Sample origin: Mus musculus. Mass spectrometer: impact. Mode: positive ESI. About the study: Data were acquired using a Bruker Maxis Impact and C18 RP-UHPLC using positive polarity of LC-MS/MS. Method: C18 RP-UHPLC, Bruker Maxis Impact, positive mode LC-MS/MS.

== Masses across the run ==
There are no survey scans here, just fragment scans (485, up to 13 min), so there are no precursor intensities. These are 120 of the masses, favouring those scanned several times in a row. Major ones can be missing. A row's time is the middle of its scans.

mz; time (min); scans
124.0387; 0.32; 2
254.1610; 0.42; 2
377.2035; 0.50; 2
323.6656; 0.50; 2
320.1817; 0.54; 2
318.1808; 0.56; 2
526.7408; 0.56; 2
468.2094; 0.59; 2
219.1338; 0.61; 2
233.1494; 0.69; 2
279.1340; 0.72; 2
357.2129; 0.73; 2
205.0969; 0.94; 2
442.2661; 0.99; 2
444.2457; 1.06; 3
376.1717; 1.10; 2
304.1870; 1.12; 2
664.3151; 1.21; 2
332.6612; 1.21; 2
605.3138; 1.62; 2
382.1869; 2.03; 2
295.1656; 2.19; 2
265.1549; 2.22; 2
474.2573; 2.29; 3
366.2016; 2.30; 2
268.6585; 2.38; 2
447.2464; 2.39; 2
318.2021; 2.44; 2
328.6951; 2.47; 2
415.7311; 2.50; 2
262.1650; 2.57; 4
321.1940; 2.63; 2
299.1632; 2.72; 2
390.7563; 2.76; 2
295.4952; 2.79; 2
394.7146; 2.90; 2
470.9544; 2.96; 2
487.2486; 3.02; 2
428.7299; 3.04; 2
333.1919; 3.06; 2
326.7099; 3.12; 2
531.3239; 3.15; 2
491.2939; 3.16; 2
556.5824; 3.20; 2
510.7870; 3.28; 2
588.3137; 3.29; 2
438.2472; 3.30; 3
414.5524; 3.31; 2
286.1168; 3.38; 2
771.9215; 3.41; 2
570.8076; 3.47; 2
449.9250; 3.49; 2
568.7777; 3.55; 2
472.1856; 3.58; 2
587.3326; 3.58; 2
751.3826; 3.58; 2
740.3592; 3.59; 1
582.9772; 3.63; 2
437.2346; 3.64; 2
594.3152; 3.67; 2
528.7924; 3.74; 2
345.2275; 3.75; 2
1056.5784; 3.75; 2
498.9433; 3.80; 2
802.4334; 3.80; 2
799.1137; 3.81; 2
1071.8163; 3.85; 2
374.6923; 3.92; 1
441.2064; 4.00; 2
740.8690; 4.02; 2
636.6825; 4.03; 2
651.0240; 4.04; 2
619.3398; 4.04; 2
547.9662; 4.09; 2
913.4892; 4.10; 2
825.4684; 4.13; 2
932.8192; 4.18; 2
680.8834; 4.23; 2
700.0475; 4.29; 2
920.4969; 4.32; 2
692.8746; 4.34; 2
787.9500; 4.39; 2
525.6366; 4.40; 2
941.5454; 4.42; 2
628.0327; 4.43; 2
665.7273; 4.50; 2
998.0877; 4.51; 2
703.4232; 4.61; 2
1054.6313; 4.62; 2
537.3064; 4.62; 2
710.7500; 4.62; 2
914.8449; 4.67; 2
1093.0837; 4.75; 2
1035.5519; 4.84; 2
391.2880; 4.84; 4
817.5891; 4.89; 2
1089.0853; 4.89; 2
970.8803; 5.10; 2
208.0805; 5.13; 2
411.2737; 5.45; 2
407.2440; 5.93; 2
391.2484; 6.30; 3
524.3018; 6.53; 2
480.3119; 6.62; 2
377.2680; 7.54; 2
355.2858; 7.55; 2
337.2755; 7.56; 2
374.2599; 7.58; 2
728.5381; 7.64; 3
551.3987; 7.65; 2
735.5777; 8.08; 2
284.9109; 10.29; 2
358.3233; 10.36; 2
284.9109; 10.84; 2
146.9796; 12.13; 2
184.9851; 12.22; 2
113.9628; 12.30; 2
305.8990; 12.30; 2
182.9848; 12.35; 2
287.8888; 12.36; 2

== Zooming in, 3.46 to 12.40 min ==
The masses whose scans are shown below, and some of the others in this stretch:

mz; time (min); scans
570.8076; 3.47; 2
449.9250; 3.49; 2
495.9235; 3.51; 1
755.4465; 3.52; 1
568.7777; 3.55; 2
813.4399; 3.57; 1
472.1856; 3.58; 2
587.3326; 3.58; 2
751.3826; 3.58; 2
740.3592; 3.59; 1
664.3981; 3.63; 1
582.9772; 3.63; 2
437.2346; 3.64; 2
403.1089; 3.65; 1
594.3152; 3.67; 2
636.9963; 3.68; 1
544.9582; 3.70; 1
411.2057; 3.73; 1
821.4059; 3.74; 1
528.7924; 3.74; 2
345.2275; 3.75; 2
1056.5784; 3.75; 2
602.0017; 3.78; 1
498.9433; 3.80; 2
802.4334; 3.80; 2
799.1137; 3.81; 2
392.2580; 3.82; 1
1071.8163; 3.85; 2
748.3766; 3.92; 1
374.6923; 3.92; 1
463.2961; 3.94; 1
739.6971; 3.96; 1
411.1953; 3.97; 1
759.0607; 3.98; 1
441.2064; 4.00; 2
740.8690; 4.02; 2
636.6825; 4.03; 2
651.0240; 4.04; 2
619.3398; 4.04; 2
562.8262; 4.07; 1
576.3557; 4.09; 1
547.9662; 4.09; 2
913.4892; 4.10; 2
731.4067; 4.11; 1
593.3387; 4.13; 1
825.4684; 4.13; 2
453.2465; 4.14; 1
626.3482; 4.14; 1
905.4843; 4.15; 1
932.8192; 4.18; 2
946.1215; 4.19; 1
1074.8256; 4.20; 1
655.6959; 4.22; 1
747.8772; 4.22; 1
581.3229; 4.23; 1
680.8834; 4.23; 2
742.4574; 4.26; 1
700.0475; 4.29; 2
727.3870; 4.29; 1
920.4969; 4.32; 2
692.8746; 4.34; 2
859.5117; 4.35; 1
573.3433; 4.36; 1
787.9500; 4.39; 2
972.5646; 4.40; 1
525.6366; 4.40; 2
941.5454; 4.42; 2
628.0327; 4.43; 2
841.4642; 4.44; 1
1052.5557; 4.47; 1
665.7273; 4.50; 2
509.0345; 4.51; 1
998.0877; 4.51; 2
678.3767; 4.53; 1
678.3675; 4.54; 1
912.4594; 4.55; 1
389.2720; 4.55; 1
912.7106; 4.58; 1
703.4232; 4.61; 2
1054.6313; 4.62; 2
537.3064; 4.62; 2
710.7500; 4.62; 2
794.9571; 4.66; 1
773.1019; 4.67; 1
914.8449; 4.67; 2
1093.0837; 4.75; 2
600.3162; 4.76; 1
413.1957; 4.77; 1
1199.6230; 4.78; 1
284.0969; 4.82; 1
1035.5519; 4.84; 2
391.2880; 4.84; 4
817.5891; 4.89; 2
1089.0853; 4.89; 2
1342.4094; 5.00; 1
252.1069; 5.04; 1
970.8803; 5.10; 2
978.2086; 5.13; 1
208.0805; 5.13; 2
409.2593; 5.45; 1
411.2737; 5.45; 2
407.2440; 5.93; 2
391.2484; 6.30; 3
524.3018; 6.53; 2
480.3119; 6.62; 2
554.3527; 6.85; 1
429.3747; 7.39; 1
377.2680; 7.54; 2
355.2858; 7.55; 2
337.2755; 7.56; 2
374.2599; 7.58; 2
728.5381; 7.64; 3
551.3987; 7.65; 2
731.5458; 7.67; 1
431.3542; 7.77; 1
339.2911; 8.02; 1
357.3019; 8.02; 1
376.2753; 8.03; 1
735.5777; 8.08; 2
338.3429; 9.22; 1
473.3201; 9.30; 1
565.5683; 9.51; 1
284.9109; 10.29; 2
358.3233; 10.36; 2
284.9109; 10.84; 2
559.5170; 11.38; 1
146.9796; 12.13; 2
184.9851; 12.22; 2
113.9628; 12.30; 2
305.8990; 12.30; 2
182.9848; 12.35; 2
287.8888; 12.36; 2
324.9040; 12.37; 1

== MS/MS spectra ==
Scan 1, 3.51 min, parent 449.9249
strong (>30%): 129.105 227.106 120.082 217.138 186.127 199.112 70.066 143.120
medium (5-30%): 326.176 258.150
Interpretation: Low-mass fragments fit 143.120 C7H15N2O+, 70.066 C4H8N+. Often a marker: 70.066 (proline immonium); isomers are possible. No confident formula. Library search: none.

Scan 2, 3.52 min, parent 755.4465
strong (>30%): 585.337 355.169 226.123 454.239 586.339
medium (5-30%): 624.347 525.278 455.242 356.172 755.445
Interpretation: No confident formula. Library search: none.

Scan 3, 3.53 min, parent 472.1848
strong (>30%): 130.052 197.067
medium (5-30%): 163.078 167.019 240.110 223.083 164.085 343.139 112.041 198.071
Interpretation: Neutral losses: C5H7NO3 to 343.139. No confident formula. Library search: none.

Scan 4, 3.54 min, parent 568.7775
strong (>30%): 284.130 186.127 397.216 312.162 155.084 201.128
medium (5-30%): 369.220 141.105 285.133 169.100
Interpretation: No confident formula. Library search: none.

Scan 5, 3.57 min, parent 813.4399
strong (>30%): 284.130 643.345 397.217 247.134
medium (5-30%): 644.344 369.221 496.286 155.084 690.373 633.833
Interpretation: No confident formula. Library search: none.

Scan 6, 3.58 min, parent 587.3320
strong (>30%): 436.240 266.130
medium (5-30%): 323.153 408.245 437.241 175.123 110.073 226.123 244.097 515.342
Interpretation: No confident formula. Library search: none.

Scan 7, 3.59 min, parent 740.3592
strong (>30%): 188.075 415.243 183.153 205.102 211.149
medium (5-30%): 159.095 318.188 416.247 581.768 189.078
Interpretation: Level 4: C41H47F2N7O2S | [M+H]+.
Annotated peaks: m/z 159.095 C7H15N2S+; m/z 183.153 C12H20F+

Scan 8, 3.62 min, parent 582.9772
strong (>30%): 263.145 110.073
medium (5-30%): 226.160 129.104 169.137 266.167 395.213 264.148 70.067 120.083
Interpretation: Low-mass fragments fit 70.067 C4H8N+. Often a marker: 70.067 (proline immonium); isomers are possible. No confident formula. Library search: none.

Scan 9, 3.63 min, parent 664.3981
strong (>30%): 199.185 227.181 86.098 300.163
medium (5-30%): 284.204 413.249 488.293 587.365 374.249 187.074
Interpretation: Low-mass fragments fit 86.098 C5H12N+. Often a marker: 86.098 (leucine or isoleucine immonium); isomers are possible. No confident formula. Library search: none.

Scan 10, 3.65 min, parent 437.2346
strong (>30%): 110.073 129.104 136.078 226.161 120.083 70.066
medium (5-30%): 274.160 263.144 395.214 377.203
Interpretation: Low-mass fragments fit 70.066 C4H8N+. Often a marker: 70.066 (proline immonium); isomers are possible. No confident formula. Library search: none.

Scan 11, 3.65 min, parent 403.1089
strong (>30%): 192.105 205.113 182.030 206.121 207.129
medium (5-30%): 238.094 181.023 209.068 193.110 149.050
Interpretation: Ranked ion formulas (unconfirmed): C18H19N4O5S+, score 0.21. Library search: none.

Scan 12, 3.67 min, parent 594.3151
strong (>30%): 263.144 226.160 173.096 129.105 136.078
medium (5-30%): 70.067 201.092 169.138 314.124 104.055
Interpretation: Likely formula C28H43N5O9 ([M+H]+, ion C28H44N5O9+). A better scan would help confirm this. Estimated probability 0.90.
Annotated peaks: m/z 70.067 C4H8N+; m/z 173.096 C12H13O+; m/z 201.092 C13H13O2+; m/z 226.160 C16H20N+; m/z 263.144 C19H19O+

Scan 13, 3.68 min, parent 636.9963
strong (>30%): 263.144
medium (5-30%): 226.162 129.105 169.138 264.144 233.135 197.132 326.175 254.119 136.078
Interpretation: No confident formula. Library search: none.

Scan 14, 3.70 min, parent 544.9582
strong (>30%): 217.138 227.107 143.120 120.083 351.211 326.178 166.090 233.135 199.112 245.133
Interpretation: No confident formula. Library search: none.

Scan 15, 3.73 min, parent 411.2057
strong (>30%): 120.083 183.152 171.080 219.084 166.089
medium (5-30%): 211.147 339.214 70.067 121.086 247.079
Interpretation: Low-mass fragments fit 70.067 C4H8N+. No confident formula. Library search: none.

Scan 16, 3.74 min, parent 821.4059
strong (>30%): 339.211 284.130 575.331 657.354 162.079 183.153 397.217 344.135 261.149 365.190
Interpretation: No confident formula. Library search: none.

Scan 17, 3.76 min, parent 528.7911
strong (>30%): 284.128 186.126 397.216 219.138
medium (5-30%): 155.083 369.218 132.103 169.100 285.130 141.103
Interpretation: No confident formula. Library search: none.

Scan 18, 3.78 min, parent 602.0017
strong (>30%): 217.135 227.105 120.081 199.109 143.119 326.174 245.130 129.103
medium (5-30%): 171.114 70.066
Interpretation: Low-mass fragments fit 70.066 C4H8N+. Often a marker: 70.066 (proline immonium); isomers are possible. No confident formula. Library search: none.

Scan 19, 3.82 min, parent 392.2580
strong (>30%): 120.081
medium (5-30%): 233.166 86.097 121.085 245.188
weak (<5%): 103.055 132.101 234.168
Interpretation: [M+H]+ of C21H33N3O4; a weak lead is Phe-Ile-Leu, CCC(C)C(NC(=O)C(N)Cc1ccccc1)C(=O)NC(CC(C)C)C(=O)O or something close to it. Estimated probability 0.52.
Annotated peaks: m/z 86.097 C5H12N+; m/z 120.081 C8H10N+; m/z 233.166 C14H21N2O+

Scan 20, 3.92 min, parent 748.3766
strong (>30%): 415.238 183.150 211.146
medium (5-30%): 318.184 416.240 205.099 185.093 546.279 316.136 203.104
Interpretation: [M+H]+ of C35H53N7O9S; a weak lead is CSCCC(NC(=O)C(NC(=O)C(N)C(C)O)C(C)O)C(=O)N1CCCC1C(=O)NC(CC(C)C)C(=O)NC(Cc1c[nH]c2ccccc12)C(=O)O or something close to it. Estimated probability 0.56.
Annotated peaks: m/z 183.150 C10H19N2O+; m/z 185.093 C8H13N2O3+

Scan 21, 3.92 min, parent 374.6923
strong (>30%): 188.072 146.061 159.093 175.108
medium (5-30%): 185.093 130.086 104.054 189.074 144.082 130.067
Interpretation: No confident formula. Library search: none.

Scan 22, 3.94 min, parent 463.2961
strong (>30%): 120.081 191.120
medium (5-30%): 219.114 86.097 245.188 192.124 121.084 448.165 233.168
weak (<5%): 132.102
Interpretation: Likely formula C24H38N4O5 ([M+H]+, ion C24H39N4O5+). Estimated probability 0.92. Likely class: Polypeptides. A better scan would help confirm this.
Possible structures for C24H38N4O5 [M+H]+ (probability): CC(C)CC(NC(=O)C(CC(C)C)NC(=O)C(Cc1ccccc1)NC(=O)C(C)N)C(=O)O (in silico) 8%; CCC(C)C(NC(=O)C(CC(C)C)NC(=O)C(Cc1ccccc1)NC(=O)C(C)N)C(=O)O (in silico) 3%; something else 89%
Annotated peaks: m/z 86.097 C5H12N+; m/z 120.081 C8H10N+; m/z 132.102 C6H14NO2+; m/z 191.120 C11H15N2O+; m/z 219.114 C12H15N2O2+

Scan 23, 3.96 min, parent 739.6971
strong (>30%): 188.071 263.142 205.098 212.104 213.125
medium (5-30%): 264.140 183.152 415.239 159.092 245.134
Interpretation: No confident formula. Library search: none.

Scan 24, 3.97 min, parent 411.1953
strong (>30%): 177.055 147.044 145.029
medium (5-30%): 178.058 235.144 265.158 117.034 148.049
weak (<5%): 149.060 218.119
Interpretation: Likely COc1cc(C=CC(=O)NCCCCNC(=O)C=Cc2ccc(O)cc2)ccc1O (C23H26N2O5, [M+H]+). Estimated probability 0.72. Likely class: Cinnamic acids and derivatives.
Possible structures for C23H26N2O5 [M+H]+ (probability): COc1cc(C=CC(=O)NCCCCNC(=O)C=Cc2ccc(O)cc2)ccc1O 72%; Coumaroyl feruloylputrescine, COc1cc(C=CC(=O)N(CCCCN)C(=O)C=Cc2ccc(O)cc2)ccc1O 4%; something else 24%
Annotated peaks: m/z 117.034 C8H5O+; m/z 145.029 C9H5O2+; m/z 147.044 C9H7O2+ coumaroyl acylium; m/z 149.060 C9H9O2+; m/z 177.055 C10H9O3+ feruloyl acylium; m/z 218.119 C13H16NO2+ from *CCCCNC(=O)C=Cc1ccc(O)cc1; m/z 235.144 C13H19N2O2+ from *NCCCCNC(=O)C=Cc1ccc(O)cc1; m/z 265.158 C19H21O+

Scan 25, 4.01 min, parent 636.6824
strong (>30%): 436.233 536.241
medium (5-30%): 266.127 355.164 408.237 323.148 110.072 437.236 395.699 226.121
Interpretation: No confident formula. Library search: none.

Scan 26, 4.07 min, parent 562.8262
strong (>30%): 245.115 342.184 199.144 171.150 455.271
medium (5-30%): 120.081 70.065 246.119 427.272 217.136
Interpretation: Low-mass fragments fit 70.065 C4H8N+. Often a marker: 70.065 (proline immonium); isomers are possible. No confident formula. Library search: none.

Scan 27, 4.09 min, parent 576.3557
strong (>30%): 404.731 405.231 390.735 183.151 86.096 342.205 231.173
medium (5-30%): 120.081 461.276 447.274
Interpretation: Low-mass fragments fit 86.096 C5H12N+. Often a marker: 86.096 (leucine or isoleucine immonium); isomers are possible. No confident formula. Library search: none.

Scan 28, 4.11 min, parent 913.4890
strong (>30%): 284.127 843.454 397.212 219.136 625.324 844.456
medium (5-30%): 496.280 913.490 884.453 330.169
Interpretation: No confident formula. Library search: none.

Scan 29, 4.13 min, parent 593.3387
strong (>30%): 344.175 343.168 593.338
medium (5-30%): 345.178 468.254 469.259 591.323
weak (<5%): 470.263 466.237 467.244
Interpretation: Likely formula C33H44N4O6 ([M+H]+, ion C33H45N4O6+). Estimated probability 0.88.
Possible structures for C33H44N4O6 [M+H]+ (probability): CCC1=C(C)C(=O)NC1CC1=NC(=Cc2[nH]c(CC3NC(=O)C(CC)C3C)c(C)c2CCC(=O)O)C(CCC(=O)O)=C1C (in silico) 12%; CCC=C(C)C(Cc1[nH]c(C=C2N=C(CC3NC(=O)C(C)=C3CC)C(C)=C2CCC(=O)O)c(CCC(=O)O)c1C)NC=O 4%; something else 84%
Annotated peaks: m/z 344.175 C22H22N3O+; m/z 469.259 C28H37O6+; m/z 593.338 C33H45N4O6+ precursor

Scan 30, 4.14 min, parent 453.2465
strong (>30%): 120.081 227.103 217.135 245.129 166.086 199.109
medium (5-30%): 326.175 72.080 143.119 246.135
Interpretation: Low-mass fragments fit 72.080 C4H10N+. No confident formula. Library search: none.

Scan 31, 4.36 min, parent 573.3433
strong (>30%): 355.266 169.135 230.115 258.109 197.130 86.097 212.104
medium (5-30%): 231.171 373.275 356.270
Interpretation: Low-mass fragments fit 86.097 C5H12N+. Often a marker: 86.097 (leucine or isoleucine immonium); isomers are possible. No confident formula. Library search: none.

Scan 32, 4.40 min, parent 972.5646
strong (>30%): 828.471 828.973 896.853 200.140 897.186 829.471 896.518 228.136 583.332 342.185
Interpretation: No confident formula. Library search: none.

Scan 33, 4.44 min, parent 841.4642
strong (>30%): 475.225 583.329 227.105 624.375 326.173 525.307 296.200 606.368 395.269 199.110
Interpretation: No confident formula. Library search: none.

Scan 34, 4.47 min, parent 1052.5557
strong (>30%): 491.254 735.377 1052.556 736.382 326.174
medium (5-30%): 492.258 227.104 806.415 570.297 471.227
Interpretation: [M+H]+ of C55H73N9O12; a weak lead is CC(NC(=O)C(NC(=O)C(N)Cc1ccccc1)C(C)C)C(=O)N1CCCC1C(=O)NC(Cc1ccccc1)C(=O)N1CCCC1C(=O)NC(CCC(=O)O)C(=O)NC(C(=O)NC(Cc1ccccc1)C(=O)O)C(C)C or something close to it. Estimated probability 0.60. Likely class: Carboxylic acids and derivatives. A better scan would help confirm this.

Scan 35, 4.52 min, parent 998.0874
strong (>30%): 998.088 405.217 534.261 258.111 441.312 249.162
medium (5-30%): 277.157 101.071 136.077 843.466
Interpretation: Low-mass fragments fit 101.071 C4H9N2O+. No confident formula. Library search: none.

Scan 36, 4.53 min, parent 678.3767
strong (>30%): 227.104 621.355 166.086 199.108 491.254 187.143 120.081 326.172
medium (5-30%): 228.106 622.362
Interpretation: No confident formula. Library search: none.

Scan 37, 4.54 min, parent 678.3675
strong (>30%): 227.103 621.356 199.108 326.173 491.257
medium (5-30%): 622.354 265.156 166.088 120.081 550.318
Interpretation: No confident formula. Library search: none.

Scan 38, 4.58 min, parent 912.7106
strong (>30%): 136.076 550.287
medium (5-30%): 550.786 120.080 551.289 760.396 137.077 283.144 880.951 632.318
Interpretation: No confident formula. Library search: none.

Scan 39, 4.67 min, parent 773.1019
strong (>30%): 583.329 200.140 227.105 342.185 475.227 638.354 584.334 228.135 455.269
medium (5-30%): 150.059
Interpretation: No confident formula. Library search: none.

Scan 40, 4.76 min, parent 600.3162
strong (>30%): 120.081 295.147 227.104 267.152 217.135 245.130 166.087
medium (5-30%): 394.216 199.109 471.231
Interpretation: No confident formula. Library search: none.

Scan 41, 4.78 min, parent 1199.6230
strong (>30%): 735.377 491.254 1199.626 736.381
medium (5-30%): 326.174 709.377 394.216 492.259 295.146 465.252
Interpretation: Best ion formula, uncertain: C64H83N10O13+. Estimated probability 0.66.
Possible structures for C64H82N10O13 [M+H]+ (probability): CC(NC(=O)C(NC(=O)C(Cc1ccccc1)NC(=O)C(N)Cc1ccccc1)C(C)C)C(=O)N1CCCC1C(=O)NC(Cc1ccccc1)C(=O)N1CCCC1C(=O)NC(CCC(=O)O)C(=O)NC(C(=O)NC(Cc1ccccc1)C(=O)O)C(C)C (in silico) 11%; something else 89%

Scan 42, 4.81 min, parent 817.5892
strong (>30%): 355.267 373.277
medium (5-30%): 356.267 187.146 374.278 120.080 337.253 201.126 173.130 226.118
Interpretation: C24H40O5, [2M+H]+: cholic acid or an isomer (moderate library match). CC(CCC(=O)O)C1CCC2C3C(O)CC4CC(O)CCC4(C)C3CC(O)C12C Could also be Muricholic acid (CC(CCC(=O)O)C1CCC2C3C(O)C(O)C4CC(O)CCC4(C)C3CCC12C). Belongs to Steroids and steroid derivatives.
Annotated peaks: m/z 337.253 C24H33O+; m/z 355.267 C24H35O2+; m/z 373.277 C24H37O3+

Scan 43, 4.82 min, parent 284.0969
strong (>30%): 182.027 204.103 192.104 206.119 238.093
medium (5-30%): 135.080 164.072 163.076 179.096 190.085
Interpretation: Best ion formula, uncertain: C13H18NO4S+. Estimated probability 0.54.
Annotated peaks: m/z 135.080 C9H11O+; m/z 163.076 C10H11O2+; m/z 164.072 C9H10NO2+; m/z 182.027 C8H8NO2S+; m/z 190.085 C11H12NO2+ (loss of C2H6O2S); m/z 206.119 C12H16NO2+ (loss of CH2O2S)

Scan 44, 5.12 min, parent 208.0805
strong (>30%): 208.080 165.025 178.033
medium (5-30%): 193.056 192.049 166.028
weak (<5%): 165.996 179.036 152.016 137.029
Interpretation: Likely formula C11H13NOS ([M+H]+, ion C11H14NOS+). Estimated probability 0.96.
Annotated peaks: m/z 178.033 C9H8NOS+ (loss of C2H6); m/z 192.049 C10H10NOS+ (loss of CH4); m/z 208.080 C11H14NOS+ precursor

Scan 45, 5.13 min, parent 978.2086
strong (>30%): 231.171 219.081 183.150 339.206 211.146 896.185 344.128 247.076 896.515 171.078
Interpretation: No confident formula. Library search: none.

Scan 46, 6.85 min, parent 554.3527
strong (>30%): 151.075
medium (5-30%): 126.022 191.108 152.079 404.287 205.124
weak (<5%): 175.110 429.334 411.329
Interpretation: Likely formula C30H51NO6S ([M+H]+, ion C30H52NO6S+). Estimated probability 0.93. Likely class: Prenol lipids.
Possible structures for C30H51NO6S [M+H]+ (probability): Cc1c(O)cc2c(c1C)OC(C)(CCCC(C)CCCC(C)CCCC(C)C(=O)NCCS(=O)(=O)O)CC2 (in silico) 13%; something else 87%
Annotated peaks: m/z 126.022 C2H8NO3S+; m/z 151.075 C9H11O2+; m/z 175.110 C12H15O+; m/z 404.287 C21H42NO4S+; m/z 429.334 C28H45O3+

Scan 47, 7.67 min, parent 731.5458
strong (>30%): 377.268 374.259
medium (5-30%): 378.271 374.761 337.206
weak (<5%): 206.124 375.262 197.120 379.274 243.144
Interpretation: The ion is C42H76NaO8+. Estimated probability 0.99.

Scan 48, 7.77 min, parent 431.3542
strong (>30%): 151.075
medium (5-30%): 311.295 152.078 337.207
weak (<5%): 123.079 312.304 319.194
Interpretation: The ion is C28H47O3+. Estimated probability 0.92.
Possible structures for C28H46O3 [M+H]+ (probability): Cc1c(O)cc2c(c1C)OC(C)(CCCC(C)CCCC(C)CCCC(C)C)CC2=O 7%; CC(=CCC1=C(O)C(C)=C(C)C(=O)C1=O)CCCC(C)CCCC(C)CCCC(C)C 5%; Cc1c(O)cc2c(c1C)OC(C)(CCCC(C)CCCC(C)CCC1OC1(C)C)CC2 (in silico) 3%; Cc1c(O)cc2c(c1C)OC(C)(CCCC(C)CCCC(C)CCCC(C)C=O)CC2 (in silico) 3%; something else 82%
Annotated peaks: m/z 151.075 C9H11O2+; m/z 311.295 C20H39O2+

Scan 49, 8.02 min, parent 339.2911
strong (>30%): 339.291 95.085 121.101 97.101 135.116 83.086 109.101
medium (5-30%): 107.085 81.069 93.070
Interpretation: The ion is C21H39O3+. Estimated probability 1.00. Likely class: Glycerolipids.
Annotated peaks: m/z 81.069 C6H9+; m/z 83.086 C6H11+; m/z 93.070 C7H9+; m/z 95.085 C7H11+; m/z 97.101 C7H13+; m/z 107.085 C8H11+; m/z 109.101 C8H13+; m/z 121.101 C9H13+; m/z 135.116 C10H15+; m/z 339.291 C21H39O3+ precursor

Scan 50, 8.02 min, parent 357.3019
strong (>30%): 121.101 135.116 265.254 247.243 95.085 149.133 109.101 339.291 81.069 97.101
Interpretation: C21H40O4, seen as [M+H]+: MG 18:1.
Annotated peaks: m/z 81.069 C6H9+; m/z 95.085 C7H11+; m/z 97.101 C7H13+; m/z 109.101 C8H13+; m/z 121.101 C9H13+; m/z 135.116 C10H15+; m/z 149.133 C11H17+; m/z 247.243 C18H31+; m/z 265.254 C18H33O+ (loss of C3H8O3); m/z 339.291 C21H39O3+ (loss of H2O)

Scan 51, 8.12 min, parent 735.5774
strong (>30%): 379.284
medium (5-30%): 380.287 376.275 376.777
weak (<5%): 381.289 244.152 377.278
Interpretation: Elutes with scan 50, and together they fit one molecule, C21H40O4, as [M+H]+ there and [2M+Na]+ here. So this ion is probably C42H80NaO8+.

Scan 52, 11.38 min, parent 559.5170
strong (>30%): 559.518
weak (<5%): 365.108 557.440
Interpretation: The ion is C34H68N2NaO2+. This ion alone may not settle the call.

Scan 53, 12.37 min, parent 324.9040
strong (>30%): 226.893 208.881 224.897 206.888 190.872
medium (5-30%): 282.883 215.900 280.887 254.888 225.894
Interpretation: Likely inorganic or metal-containing ion. Estimated probability 0.80.

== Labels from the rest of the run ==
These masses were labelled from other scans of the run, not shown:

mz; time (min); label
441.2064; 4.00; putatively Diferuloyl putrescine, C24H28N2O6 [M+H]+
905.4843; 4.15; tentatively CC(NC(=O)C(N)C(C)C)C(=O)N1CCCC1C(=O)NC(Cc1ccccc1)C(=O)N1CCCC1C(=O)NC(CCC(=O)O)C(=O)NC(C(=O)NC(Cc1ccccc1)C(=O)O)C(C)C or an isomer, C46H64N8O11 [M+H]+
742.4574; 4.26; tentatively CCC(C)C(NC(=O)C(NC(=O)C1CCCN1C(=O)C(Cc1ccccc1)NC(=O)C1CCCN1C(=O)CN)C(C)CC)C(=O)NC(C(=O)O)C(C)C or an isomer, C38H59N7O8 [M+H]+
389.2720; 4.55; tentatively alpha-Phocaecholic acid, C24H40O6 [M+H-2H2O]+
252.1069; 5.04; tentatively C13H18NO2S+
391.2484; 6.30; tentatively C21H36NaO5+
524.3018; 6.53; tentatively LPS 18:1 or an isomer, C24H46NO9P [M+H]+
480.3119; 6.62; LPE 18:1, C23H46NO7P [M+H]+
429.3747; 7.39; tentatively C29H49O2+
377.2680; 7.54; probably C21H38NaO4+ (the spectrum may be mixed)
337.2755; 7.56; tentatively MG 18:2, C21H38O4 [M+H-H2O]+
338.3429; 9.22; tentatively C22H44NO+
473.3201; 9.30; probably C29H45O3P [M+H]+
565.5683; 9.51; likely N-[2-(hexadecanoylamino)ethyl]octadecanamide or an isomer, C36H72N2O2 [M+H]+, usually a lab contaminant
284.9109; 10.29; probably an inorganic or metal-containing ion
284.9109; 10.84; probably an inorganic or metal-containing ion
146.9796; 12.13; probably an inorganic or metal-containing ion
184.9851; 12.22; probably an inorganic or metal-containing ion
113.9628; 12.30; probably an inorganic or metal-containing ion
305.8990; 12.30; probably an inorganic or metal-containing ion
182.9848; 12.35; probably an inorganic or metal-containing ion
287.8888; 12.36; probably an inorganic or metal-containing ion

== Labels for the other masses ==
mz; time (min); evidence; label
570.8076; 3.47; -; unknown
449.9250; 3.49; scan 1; unknown
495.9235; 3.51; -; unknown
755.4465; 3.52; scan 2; unknown
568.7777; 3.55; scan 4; unknown
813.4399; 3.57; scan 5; unknown
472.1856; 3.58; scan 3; unknown
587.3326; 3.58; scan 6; unknown
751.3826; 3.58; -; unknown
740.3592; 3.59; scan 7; probably C41H47F2N7O2S [M+H]+
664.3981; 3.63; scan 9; unknown
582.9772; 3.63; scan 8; unknown
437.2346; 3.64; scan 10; unknown
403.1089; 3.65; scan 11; unknown
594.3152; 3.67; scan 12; probably C28H43N5O9 [M+H]+
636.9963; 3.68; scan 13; unknown
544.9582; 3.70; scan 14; unknown
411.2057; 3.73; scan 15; unknown
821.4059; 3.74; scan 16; unknown
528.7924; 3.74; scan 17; unknown
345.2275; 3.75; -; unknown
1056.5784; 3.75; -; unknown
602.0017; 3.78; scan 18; unknown
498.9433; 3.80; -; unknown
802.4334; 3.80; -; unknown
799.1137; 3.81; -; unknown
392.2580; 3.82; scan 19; tentatively Phe-Ile-Leu or an isomer, C21H33N3O4 [M+H]+
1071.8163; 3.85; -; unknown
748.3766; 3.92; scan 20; tentatively CSCCC(NC(=O)C(NC(=O)C(N)C(C)O)C(C)O)C(=O)N1CCCC1C(=O)NC(CC(C)C)C(=O)NC(Cc1c[nH]c2ccccc12)C(=O)O or an isomer, C35H53N7O9S [M+H]+
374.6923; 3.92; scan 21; unknown
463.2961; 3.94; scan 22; probably C24H38N4O5 [M+H]+
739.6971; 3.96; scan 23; unknown
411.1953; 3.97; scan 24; likely COc1cc(C=CC(=O)NCCCCNC(=O)C=Cc2ccc(O)cc2)ccc1O, C23H26N2O5 [M+H]+
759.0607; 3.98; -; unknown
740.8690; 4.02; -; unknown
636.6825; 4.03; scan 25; unknown
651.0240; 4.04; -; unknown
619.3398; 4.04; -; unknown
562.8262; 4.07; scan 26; unknown
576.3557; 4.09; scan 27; unknown
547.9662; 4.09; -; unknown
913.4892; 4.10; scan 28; unknown
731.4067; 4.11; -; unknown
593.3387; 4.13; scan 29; probably C33H44N4O6 [M+H]+
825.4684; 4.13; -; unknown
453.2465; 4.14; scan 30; unknown
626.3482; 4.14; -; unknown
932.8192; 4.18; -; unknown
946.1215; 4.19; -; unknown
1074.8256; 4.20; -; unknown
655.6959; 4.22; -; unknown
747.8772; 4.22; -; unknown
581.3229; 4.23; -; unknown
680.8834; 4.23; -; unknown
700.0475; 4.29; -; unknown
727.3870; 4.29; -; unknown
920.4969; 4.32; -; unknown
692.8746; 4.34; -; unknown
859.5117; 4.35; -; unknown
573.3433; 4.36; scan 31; unknown
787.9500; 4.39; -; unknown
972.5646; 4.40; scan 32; unknown
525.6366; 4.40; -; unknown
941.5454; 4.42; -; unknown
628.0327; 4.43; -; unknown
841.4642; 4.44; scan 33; unknown
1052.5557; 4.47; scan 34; tentatively CC(NC(=O)C(NC(=O)C(N)Cc1ccccc1)C(C)C)C(=O)N1CCCC1C(=O)NC(Cc1ccccc1)C(=O)N1CCCC1C(=O)NC(CCC(=O)O)C(=O)NC(C(=O)NC(Cc1ccccc1)C(=O)O)C(C)C or an isomer, C55H73N9O12 [M+H]+
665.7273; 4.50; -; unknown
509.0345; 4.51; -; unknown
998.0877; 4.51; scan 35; unknown
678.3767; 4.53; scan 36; unknown
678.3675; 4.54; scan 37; unknown
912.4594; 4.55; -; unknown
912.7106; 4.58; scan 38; unknown
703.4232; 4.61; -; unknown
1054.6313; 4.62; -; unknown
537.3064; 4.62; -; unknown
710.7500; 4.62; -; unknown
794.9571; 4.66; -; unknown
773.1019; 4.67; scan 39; unknown
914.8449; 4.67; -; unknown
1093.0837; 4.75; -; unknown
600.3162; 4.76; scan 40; unknown
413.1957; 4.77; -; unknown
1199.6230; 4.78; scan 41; tentatively C64H83N10O13+
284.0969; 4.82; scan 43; tentatively C13H18NO4S+
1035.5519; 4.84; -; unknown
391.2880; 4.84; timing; probably [M+H-H2O]+ of the molecule that gives 817.5891 (tentatively cholic acid or an isomer)
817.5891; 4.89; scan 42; tentatively cholic acid or an isomer, C24H40O5 [2M+H]+
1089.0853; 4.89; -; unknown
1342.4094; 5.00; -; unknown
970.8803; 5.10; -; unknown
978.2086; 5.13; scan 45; unknown
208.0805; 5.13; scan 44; probably C11H13NOS [M+H]+
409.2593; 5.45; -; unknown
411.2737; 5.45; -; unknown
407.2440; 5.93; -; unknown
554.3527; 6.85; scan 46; probably C30H51NO6S [M+H]+
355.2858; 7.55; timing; probably [M+H]+ of the molecule that gives 337.2755 (tentatively MG 18:2)
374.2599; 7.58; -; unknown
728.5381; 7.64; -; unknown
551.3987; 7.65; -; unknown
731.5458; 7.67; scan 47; C42H76NaO8+
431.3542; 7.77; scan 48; C28H47O3+
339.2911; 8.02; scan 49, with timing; probably [M+H-H2O]+ of the molecule that gives 357.3019 (putatively MG 18:1)
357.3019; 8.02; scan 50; putatively MG 18:1, C21H40O4 [M+H]+
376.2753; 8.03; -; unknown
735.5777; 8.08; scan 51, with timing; probably [2M+Na]+ of the molecule that gives 357.3019 (putatively MG 18:1)
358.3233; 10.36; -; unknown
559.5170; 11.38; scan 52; probably C34H68N2NaO2+
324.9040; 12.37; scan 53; probably an inorganic or metal-containing ion

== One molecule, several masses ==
- At 4.89 min, 2 masses probably come from one molecule, tentatively cholic acid or an isomer (C24H40O5): 817.5891 [2M+H]+ and 391.2880 [M+H-H2O]+.
- At 7.56 min, 2 masses probably come from one molecule, tentatively MG 18:2 (C21H38O4): 337.2755 [M+H-H2O]+ and 355.2858 [M+H]+.
- At 8.02 min, 3 masses probably come from one molecule, putatively MG 18:1 (C21H40O4): 357.3019 [M+H]+, 339.2911 [M+H-H2O]+ and 735.5777 [2M+Na]+.